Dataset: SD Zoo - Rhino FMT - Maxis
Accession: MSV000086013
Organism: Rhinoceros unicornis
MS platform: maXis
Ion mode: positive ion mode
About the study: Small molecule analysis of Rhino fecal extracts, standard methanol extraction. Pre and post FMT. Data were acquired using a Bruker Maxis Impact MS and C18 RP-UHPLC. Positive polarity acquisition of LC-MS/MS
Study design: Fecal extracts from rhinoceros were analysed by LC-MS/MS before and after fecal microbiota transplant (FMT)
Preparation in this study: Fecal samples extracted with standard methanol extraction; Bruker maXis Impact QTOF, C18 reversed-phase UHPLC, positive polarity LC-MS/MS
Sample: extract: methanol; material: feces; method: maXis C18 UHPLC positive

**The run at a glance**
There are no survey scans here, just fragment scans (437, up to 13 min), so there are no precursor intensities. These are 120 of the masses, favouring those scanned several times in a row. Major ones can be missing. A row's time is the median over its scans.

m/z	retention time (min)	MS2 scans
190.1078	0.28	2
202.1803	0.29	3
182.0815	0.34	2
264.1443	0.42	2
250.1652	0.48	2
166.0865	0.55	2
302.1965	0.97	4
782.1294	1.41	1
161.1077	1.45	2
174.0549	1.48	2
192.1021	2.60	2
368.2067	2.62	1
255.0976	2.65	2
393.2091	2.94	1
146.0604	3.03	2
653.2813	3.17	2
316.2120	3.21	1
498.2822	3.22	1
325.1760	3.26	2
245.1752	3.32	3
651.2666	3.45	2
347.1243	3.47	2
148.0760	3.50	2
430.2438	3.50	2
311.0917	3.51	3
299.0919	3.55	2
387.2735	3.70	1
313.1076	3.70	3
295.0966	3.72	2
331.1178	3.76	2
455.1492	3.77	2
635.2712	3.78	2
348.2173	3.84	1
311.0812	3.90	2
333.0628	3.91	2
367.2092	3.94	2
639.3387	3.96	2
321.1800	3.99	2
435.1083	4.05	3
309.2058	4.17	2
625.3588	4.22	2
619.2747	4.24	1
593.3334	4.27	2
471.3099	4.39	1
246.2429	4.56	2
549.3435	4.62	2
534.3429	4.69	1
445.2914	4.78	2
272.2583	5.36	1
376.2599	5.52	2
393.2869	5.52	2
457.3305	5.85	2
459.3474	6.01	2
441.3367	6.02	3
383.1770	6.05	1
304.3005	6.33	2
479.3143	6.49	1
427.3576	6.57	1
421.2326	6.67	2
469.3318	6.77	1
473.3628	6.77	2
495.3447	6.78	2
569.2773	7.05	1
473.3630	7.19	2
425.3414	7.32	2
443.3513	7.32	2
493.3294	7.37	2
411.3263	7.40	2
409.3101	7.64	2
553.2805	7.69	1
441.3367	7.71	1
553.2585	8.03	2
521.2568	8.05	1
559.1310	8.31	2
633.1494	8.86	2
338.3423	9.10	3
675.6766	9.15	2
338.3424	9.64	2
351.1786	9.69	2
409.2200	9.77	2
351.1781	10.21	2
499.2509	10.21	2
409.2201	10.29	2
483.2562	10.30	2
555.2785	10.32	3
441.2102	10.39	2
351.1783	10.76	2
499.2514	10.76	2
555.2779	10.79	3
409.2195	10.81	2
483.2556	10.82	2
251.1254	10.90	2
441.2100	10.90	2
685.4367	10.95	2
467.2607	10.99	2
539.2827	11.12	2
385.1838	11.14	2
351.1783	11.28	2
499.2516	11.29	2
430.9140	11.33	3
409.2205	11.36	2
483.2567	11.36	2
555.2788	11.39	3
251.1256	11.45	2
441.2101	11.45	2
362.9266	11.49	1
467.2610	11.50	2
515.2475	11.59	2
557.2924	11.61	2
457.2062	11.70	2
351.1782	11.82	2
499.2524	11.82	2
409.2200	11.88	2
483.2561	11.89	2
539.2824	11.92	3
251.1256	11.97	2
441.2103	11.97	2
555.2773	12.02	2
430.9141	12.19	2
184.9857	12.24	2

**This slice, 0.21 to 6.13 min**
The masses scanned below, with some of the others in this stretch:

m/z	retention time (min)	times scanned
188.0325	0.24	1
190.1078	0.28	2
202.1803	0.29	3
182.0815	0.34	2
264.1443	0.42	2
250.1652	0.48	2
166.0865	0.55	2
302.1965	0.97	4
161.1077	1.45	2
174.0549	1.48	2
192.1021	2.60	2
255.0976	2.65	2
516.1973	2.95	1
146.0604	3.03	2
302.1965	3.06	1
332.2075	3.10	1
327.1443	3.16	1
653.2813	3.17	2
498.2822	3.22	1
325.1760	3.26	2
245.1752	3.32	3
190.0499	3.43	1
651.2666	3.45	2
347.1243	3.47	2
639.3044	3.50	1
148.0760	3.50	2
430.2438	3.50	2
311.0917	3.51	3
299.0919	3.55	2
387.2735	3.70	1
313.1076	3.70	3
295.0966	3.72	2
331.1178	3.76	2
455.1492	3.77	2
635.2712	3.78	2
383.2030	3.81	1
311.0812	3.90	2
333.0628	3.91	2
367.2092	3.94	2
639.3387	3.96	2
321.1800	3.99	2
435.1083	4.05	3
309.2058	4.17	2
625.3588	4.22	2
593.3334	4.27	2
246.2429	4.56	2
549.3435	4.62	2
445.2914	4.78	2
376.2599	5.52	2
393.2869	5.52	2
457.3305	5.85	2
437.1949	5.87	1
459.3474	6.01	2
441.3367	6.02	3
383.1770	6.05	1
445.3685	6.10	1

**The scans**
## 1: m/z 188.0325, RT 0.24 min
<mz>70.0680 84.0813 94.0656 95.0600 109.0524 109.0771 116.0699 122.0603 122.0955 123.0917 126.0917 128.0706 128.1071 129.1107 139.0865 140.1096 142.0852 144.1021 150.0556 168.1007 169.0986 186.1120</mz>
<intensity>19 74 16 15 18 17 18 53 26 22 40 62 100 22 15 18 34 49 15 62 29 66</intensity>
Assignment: Unassigned.

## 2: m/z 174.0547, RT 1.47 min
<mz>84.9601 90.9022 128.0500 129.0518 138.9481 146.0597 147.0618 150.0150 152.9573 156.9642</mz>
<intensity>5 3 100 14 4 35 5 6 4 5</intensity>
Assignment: [M+H]+ of C10H7NO2; best candidate, uncertain: 2-quinolinecarboxylic acid, O=C(O)c1ccc2ccccc2n1.
Ranked candidates for C10H7NO2 [M+H]+: 2-quinolinecarboxylic acid, O=C(O)c1ccc2ccccc2n1, p=64%; none of these, p=36%
Peak formulas, by exact mass: 128.0500: C9H6N+ (loss of CH2O2); 146.0597: C9H8NO+ (loss of CO)

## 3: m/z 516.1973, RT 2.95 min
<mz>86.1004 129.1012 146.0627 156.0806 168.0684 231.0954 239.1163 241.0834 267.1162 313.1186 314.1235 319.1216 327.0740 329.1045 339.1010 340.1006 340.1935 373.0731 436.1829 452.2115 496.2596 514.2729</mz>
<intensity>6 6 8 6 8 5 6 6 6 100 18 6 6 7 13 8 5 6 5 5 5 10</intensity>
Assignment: Tentative composition C25H30N3O9+.
Ranked candidates for C25H29N3O9 [M+H]+: CC(=O)NC1C(Oc2ccc([N+](=O)[O-])cc2C(=O)C=Cc2ccc(N(C)C)cc2)OC(CO)C(O)C1O, p=39%; none of these, p=61%
Peak formulas, by exact mass: 156.0806: C11H10N+; 267.1162: C21H15+; 313.1186: C17H17N2O4+; 339.1010: C23H15O3+

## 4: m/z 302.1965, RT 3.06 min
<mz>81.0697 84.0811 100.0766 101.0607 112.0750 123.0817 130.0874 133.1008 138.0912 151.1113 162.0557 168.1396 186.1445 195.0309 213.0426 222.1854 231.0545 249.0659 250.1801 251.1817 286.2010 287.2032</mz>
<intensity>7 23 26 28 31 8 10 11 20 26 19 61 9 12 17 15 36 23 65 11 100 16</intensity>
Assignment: Composition C15H28NO5+; not identified further. This scan alone may not settle the call.

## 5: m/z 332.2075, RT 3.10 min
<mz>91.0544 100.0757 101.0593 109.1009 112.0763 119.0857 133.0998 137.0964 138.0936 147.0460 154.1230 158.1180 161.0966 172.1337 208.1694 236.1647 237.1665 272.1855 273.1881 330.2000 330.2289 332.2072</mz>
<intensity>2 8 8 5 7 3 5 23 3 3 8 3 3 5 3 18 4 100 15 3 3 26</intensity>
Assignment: C16H30NO6+; most likely C16H29NO6 as [M+H]+. No structure assigned.
Peak formulas, by exact mass: 100.0757: C5H10NO+; 101.0593: C5H9O2+; 109.1009: C8H13+; 112.0763: C6H10NO+; 137.0964: C9H13O+ (loss of C7H17NO5); 154.1230: C9H16NO+ (loss of C7H14O5); 172.1337: C9H18NO2+ (loss of C7H12O4); 236.1647: C14H22NO2+; 272.1855: C14H26NO4+ (loss of C2H4O2)

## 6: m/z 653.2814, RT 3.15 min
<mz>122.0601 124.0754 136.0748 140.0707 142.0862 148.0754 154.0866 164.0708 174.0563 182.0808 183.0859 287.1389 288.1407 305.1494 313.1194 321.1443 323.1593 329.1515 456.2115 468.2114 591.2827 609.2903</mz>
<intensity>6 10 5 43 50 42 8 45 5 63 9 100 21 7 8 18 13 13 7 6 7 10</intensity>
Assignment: Tentative composition C33H41N4O10+.
Peak formulas, by exact mass: 122.0601: C7H8NO+; 124.0754: C7H10NO+; 140.0707: C7H10NO2+; 142.0862: C7H12NO2+; 148.0754: C9H10NO+; 154.0866: C8H12NO2+; 164.0708: C9H10NO2+; 182.0808: C9H12NO3+; 287.1389: C16H19N2O3+; 305.1494: C16H21N2O4+; 313.1194: C17H17N2O4+; 321.1443: C16H21N2O5+; 323.1593: C16H23N2O5+; 329.1515: C18H21N2O4+; 591.2827: C32H39N4O7+ (loss of CH2O3); 609.2903: C32H41N4O8+ (loss of CO2)

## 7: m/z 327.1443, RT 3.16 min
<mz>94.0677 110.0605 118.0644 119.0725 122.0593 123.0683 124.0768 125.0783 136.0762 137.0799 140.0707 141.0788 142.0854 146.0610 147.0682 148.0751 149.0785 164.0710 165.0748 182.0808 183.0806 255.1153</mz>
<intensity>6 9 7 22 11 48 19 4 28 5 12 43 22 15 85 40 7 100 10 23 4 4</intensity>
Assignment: Low-mass fragments fit 140.0707 C7H10NO2+, 136.0762 C8H10NO+, 110.0605 C6H8NO+. Often a marker: 136.0762 (tyrosine immonium); isomers are possible.

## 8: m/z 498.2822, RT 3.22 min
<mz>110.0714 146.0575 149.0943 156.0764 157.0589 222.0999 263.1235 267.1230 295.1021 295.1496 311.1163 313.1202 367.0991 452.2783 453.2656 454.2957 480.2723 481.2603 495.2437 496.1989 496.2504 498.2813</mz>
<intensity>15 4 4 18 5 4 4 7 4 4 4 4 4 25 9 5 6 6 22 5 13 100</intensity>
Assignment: Mass differences fit H2O to 480.2723, CH2O2 to 452.2783. Low-mass fragments fit 156.0764 C6H10N3O2+, 110.0714 C5H8N3+. Often a marker: 110.0714 (histidine immonium); isomers are possible.

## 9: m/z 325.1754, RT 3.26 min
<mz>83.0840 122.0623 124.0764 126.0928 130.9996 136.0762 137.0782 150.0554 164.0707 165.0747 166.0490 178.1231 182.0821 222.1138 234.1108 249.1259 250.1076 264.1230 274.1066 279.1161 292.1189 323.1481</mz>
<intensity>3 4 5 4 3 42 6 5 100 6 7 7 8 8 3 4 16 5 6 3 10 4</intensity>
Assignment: Tentative composition C16H25N2O5+. This scan alone may not settle the call.
Peak formulas, by exact mass: 124.0764: C7H10NO+; 136.0762: C8H10NO+ (loss of C8H15NO4); 150.0554: C8H8NO2+ (loss of C8H17NO3); 164.0707: C9H10NO2+ (loss of C7H15NO3); 178.1231: C11H16NO+ (loss of C5H9NO4); 182.0821: C9H12NO3+ (loss of C7H13NO2); 222.1138: C12H16NO3+ (loss of C4H9NO2); 250.1076: C13H16NO4+ (loss of C3H9NO); 264.1230: C14H18NO4+ (loss of C2H7NO)

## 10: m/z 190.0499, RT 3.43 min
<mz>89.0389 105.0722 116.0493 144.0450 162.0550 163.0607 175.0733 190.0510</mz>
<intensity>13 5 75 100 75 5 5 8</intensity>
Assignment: [M+H]+ of C10H7NO3; a weak lead is Kynurenic acid, O=C(O)c1cc(=O)c2ccccc2[nH]1 or something close to it. Class: Quinolines and derivatives.
Ranked candidates for C10H7NO3 [M+H]+: Kynurenic acid, O=C(O)c1cc(=O)c2ccccc2[nH]1, p=38%; 8-hydroxy-2-quinolinecarboxylic acid, O=C(O)c1ccc2cccc(O)c2n1, p=5%; none of these, p=57%
Peak formulas, by exact mass: 89.0389: C7H5+ (loss of C3H3NO3); 116.0493: C8H6N+ (loss of C2H2O3); 144.0450: C9H6NO+ (loss of CH2O2); 162.0550: C9H8NO2+ (loss of CO); 190.0510: precursor

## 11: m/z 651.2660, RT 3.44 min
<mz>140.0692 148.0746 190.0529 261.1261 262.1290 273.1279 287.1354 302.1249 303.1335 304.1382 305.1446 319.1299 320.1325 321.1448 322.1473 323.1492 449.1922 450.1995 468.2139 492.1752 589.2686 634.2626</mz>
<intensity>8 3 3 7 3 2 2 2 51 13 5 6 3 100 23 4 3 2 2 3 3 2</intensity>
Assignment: Tentative composition C33H39N4O10+.
Peak formulas, by exact mass: 303.1335: C16H19N2O4+; 305.1446: C11H21N4O6+; 319.1299: C16H19N2O5+; 321.1448: C16H21N2O5+

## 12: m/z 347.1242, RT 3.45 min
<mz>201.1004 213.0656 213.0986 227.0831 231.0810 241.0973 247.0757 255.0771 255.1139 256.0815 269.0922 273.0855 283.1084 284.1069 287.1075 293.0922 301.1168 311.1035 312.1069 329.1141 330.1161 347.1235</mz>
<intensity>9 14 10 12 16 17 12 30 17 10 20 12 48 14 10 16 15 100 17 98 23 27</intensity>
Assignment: C17H19N2O6+; most likely C17H18N2O6 as [M+H]+. No structure assigned.
Ranked candidates for C17H18N2O6 [M+H]+: O=Cc1cc(CCC(=O)O)c(Cc2[nH]c(C=O)cc2CCC(=O)O)[nH]1, p=20%; none of these, p=80%
Peak formulas, by exact mass: 213.0656: C12H9N2O2+ (loss of C5H10O4); 241.0973: C14H13N2O2+ (loss of C3H6O4); 255.0771: C14H11N2O3+ (loss of C3H8O3); 255.1139: C15H15N2O2+ (loss of C2H4O4); 269.0922: C15H13N2O3+ (loss of C2H6O3); 283.1084: C16H15N2O3+ (loss of CH2O2 + H2O); 293.0922: C17H13N2O3+ (loss of 3 H2O); 311.1035: C17H15N2O4+ (loss of 2 H2O); 329.1141: C17H17N2O5+ (loss of H2O); 347.1235: precursor

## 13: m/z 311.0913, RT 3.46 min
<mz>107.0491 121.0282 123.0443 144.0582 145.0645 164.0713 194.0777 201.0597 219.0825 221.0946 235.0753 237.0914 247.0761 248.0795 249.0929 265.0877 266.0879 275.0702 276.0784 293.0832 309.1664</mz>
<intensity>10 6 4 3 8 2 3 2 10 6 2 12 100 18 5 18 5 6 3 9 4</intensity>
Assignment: C18H15O5+; most likely C18H14O5 as [M+H]+. No structure assigned.
Peak formulas, by exact mass: 107.0491: C7H7O+; 121.0282: C7H5O2+ (loss of C11H10O3); 145.0645: C10H9O+ (loss of C8H6O4); 237.0914: C16H13O2+ (loss of C2H2O3); 247.0761: C17H11O2+ (loss of CH2O2 + H2O); 275.0702: C18H11O3+ (loss of 2 H2O)

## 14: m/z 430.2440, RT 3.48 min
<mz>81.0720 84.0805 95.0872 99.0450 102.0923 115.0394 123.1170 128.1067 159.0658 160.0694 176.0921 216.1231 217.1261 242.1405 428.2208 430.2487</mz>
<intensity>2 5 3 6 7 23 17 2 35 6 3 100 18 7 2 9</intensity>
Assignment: [M+H]+ of C21H35NO8, probably COC(=O)CCC(=O)OCCN1C(C)(C)CC(OC(=O)CCC(=O)OC)CC1(C)C. Class: Carboxylic acids and derivatives.
Ranked candidates for C21H35NO8 [M+H]+: COC(=O)CCC(=O)OCCN1C(C)(C)CC(OC(=O)CCC(=O)OC)CC1(C)C, p=78%; none of these, p=22%
Peak formulas, by exact mass: 84.0805: C5H10N+ tetrahydropyridinium (piperidine type); 99.0450: C5H7O2+; 102.0923: C5H12NO+; 115.0394: C5H7O3+ from *C(=O)CCC(=O)OC; 123.1170: C9H15+; 159.0658: C7H11O4+ from *CCOC(=O)CCC(=O)OC; 216.1231: C10H18NO4+; 430.2487: precursor

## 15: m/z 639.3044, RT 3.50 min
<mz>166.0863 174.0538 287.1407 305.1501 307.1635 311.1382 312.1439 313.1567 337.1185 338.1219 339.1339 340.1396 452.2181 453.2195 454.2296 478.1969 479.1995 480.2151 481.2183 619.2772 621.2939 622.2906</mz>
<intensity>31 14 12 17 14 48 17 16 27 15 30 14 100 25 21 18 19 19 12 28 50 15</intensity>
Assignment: Mass differences fit H2O to 621.2939. Formula candidates: C36H44N2NaO7+, score 0.53. Top candidate: [M+Na]+ of C36H44N2O7. Assuming C36H44N2NaO7+: peaks explained: 621.2939 C36H42N2NaO6+, 480.2151 C29H31NNaO4+, 339.1339 C19H19N2O4+, 338.1219 C14H21NNaO7+, 337.1185 C19H17N2O4+, 313.1567 C21H22NaO+, 307.1635 C14H24N2NaO4+, 305.1501 C16H21N2O4+, 287.1407 C19H20NaO+, 166.0863 C9H12NO2+.

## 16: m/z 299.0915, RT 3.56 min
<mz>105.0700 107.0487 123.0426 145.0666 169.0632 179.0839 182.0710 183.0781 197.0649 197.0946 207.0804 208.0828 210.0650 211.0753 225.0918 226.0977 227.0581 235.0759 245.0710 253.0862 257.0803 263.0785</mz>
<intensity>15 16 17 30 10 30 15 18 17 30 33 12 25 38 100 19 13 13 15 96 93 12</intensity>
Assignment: Composition C17H15O5+; not identified further. This scan alone may not settle the call.
Ranked candidates for C17H14O5 [M+H]+: Eutypoid D, O=C1OCC(Cc2ccc(O)cc2)=C1c1cc(O)cc(O)c1, p=17%; O=C1C=C(c2ccc(O)cc2O)C(Cc2ccc(O)cc2)O1, p=7%; O=C1OC(Cc2ccc(O)cc2)C(c2ccc(O)cc2)=C1O, p=4%; O=C1OCC(Cc2cc(O)cc(O)c2)=C1c1ccc(O)cc1, p=4%; Ornatipolide, O=C1Cc2ccc(cc2)Oc2cc(ccc2O)CCOC1=O, p=3%; none of these, p=65%
Peak formulas, by exact mass: 105.0700: C8H9+ (loss of C9H6O5); 107.0487: C7H7O+ (loss of C10H8O4); 207.0804: C15H11O+ (loss of C2H4O4); 211.0753: C14H11O2+ (loss of C3H4O3); 225.0918: C15H13O2+ (loss of C2H2O3); 235.0759: C16H11O2+ (loss of CH2O2 + H2O); 253.0862: C16H13O3+ (loss of CH2O2); 257.0803: C15H13O4+ (loss of C2H2O)

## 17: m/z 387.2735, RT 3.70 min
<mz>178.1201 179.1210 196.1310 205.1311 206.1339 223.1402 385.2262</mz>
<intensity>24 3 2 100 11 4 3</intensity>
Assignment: Tentative composition C20H36N4NaO2+. This scan alone may not settle the call.
Peak formulas, by exact mass: 178.1201: C9H17NNaO+; 205.1311: C10H18N2NaO+ (loss of C10H18N2O)

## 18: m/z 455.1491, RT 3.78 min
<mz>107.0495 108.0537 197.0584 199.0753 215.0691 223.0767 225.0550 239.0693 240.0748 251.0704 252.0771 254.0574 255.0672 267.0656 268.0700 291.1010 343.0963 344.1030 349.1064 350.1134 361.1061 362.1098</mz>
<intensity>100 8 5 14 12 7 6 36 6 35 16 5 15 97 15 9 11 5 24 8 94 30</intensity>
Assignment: C28H23O6+; most likely C28H22O6 as [M+H]+. No structure assigned.
Ranked candidates for C28H22O6 [M+H]+: Ampelopsin F, Oc1ccc(C2c3c(O)cc(O)cc3C3c4c(O)cc(O)cc4C2C3c2ccc(O)cc2)cc1, p=12%; Oc1ccc(CC2=C(c3cc(O)cc(O)c3)C(c3ccc(O)cc3)c3c(O)cc(O)cc32)cc1, p=7%; Pallidol, Oc1ccc(C2c3c(O)cc(O)cc3C3C(c4ccc(O)cc4)c4c(O)cc(O)cc4C23)cc1, p=4%; Ampelopsin D, Oc1ccc(C=C2c3cc(O)cc(O)c3C(c3cc(O)cc(O)c3)C2c2ccc(O)cc2)cc1, p=3%; none of these, p=74%
Peak formulas, by exact mass: 107.0495: C7H7O+; 199.0753: C13H11O2+; 225.0550: C14H9O3+; 251.0704: C16H11O3+; 267.0656: C16H11O4+ (loss of C12H12O2); 291.1010: C19H15O3+ (loss of C9H8O3); 343.0963: C22H15O4+ (loss of C6H8O2); 349.1064: C21H17O5+ (loss of C7H6O); 361.1061: C22H17O5+ (loss of C6H6O)

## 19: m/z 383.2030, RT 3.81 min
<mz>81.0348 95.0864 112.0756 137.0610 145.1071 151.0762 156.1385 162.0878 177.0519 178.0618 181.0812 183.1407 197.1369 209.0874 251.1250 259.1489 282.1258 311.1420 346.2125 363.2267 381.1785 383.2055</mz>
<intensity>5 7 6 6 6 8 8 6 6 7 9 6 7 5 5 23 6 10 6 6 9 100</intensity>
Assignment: Low-mass fragments fit 156.1385 C9H18NO+, 151.0762 C9H11O2+, 95.0864 C7H11+.

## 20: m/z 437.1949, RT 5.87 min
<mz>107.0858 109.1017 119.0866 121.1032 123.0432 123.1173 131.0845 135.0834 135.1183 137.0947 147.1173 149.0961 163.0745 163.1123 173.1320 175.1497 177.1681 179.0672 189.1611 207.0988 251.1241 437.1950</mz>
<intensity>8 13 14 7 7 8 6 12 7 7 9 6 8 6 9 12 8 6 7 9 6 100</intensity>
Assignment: Tentative composition C24H30NaO6+.
Peak formulas, by exact mass: 107.0858: C8H11+; 109.1017: C8H13+; 119.0866: C9H11+; 123.1173: C9H15+; 137.0947: C7H14NaO+; 147.1173: C11H15+; 149.0961: C10H13O+; 163.1123: C11H15O+; 173.1320: C13H17+; 179.0672: C8H12NaO3+; 207.0988: C10H16NaO3+; 437.1950: precursor

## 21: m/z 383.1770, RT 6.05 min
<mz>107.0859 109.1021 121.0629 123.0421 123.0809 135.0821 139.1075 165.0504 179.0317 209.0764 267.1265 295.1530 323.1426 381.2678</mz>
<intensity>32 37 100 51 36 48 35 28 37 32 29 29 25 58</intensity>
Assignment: Low-mass fragments fit 123.0809 C8H11O+, 107.0859 C8H11+.

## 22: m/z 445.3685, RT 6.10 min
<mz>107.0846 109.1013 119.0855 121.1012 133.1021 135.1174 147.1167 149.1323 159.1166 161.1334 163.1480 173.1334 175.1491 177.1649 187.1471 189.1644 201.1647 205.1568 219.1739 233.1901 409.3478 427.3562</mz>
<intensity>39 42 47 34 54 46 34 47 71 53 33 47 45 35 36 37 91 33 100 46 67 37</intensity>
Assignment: C29H49O3+; most likely C29H48O3 as [M+H]+. No structure assigned.
Peak formulas, by exact mass: 109.1013: C8H13+; 119.0855: C9H11+; 121.1012: C9H13+; 133.1021: C10H13+; 135.1174: C10H15+; 147.1167: C11H15+; 149.1323: C11H17+; 159.1166: C12H15+; 161.1334: C12H17+; 163.1480: C12H19+; 173.1334: C13H17+; 175.1491: C13H19+; 177.1649: C13H21+; 189.1644: C14H21+; 201.1647: C15H21+; 219.1739: C15H23O+; 233.1901: C16H25O+; 409.3478: C29H45O+ (loss of 2 H2O); 427.3562: C29H47O2+ (loss of H2O)

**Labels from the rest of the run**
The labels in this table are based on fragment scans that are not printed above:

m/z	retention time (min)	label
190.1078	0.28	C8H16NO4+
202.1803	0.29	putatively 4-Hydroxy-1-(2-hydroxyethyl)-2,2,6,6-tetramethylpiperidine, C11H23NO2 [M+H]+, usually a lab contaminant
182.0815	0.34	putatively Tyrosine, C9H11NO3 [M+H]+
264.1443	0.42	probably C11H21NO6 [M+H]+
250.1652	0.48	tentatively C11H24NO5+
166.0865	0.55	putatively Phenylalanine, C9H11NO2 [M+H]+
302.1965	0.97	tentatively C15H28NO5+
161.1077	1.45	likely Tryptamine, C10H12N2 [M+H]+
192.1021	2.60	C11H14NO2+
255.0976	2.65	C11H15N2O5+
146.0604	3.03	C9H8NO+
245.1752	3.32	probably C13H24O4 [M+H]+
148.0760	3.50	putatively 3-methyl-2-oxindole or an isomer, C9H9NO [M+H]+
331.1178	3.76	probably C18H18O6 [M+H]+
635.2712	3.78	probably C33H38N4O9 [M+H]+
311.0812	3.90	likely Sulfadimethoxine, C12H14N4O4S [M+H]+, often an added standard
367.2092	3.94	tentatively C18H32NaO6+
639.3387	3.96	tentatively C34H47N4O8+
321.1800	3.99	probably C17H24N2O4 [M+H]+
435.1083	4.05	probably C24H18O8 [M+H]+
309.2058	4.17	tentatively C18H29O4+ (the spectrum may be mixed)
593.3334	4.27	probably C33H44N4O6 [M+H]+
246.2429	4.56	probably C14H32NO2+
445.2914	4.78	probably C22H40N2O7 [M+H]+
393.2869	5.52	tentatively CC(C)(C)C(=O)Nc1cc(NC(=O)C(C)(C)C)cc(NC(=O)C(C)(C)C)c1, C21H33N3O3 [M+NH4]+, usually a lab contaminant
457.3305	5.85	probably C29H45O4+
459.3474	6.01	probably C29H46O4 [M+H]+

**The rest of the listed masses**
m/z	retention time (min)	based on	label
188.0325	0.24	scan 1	no label
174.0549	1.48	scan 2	tentatively 2-quinolinecarboxylic acid, C10H7NO2 [M+H]+
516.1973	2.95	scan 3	tentatively C25H30N3O9+
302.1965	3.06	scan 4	probably C15H28NO5+
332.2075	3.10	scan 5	probably C16H29NO6 [M+H]+
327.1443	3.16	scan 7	no label
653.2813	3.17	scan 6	tentatively C33H41N4O10+
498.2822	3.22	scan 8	no label
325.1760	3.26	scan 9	tentatively C16H25N2O5+
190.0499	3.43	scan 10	tentatively Kynurenic acid or an isomer, C10H7NO3 [M+H]+
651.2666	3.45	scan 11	tentatively C33H39N4O10+
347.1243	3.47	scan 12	probably C17H18N2O6 [M+H]+
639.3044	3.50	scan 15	no label
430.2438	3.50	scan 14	likely COC(=O)CCC(=O)OCCN1C(C)(C)CC(OC(=O)CCC(=O)OC)CC1(C)C, C21H35NO8 [M+H]+, usually a lab contaminant
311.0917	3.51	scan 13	probably C18H14O5 [M+H]+
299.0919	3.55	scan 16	probably C17H15O5+
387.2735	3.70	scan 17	tentatively C20H36N4NaO2+
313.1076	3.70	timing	probably [M+H-H2O]+ of the molecule that gives 331.1178 (C18H18O6)
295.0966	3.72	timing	probably [M+H-2H2O]+ of the molecule that gives 331.1178 (C18H18O6)
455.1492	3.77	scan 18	probably C28H22O6 [M+H]+
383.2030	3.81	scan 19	no label
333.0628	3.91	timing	probably [M+Na]+ of the molecule that gives 311.0812 (likely Sulfadimethoxine), often an added standard
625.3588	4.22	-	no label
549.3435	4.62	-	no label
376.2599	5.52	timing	probably [M+H]+ of the molecule that gives 393.2869 (C21H33N3O3), usually a lab contaminant
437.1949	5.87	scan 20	tentatively C24H30NaO6+
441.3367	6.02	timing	probably [M+H-H2O]+ of the molecule that gives 459.3474 (C29H46O4)
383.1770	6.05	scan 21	no label
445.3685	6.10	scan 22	probably C29H48O3 [M+H]+

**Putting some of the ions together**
- At 3.76 min, 3 masses probably come from one molecule, C18H18O6: 331.1178 [M+H]+, 313.1076 [M+H-H2O]+ and 295.0966 [M+H-2H2O]+.
- At 3.90 min, 2 masses probably come from one molecule, likely Sulfadimethoxine (C12H14N4O4S), often an added standard: 311.0812 [M+H]+ and 333.0628 [M+Na]+.
- At 5.52 min, 2 masses probably come from one molecule, tentatively CC(C)(C)C(=O)Nc1cc(NC(=O)C(C)(C)C)cc(NC(=O)C(C)(C)C)c1 (C21H33N3O3), usually a lab contaminant: 393.2869 [M+NH4]+ and 376.2599 [M+H]+.
- At 6.01 min, 2 masses probably come from one molecule, C29H46O4: 459.3474 [M+H]+ and 441.3367 [M+H-H2O]+.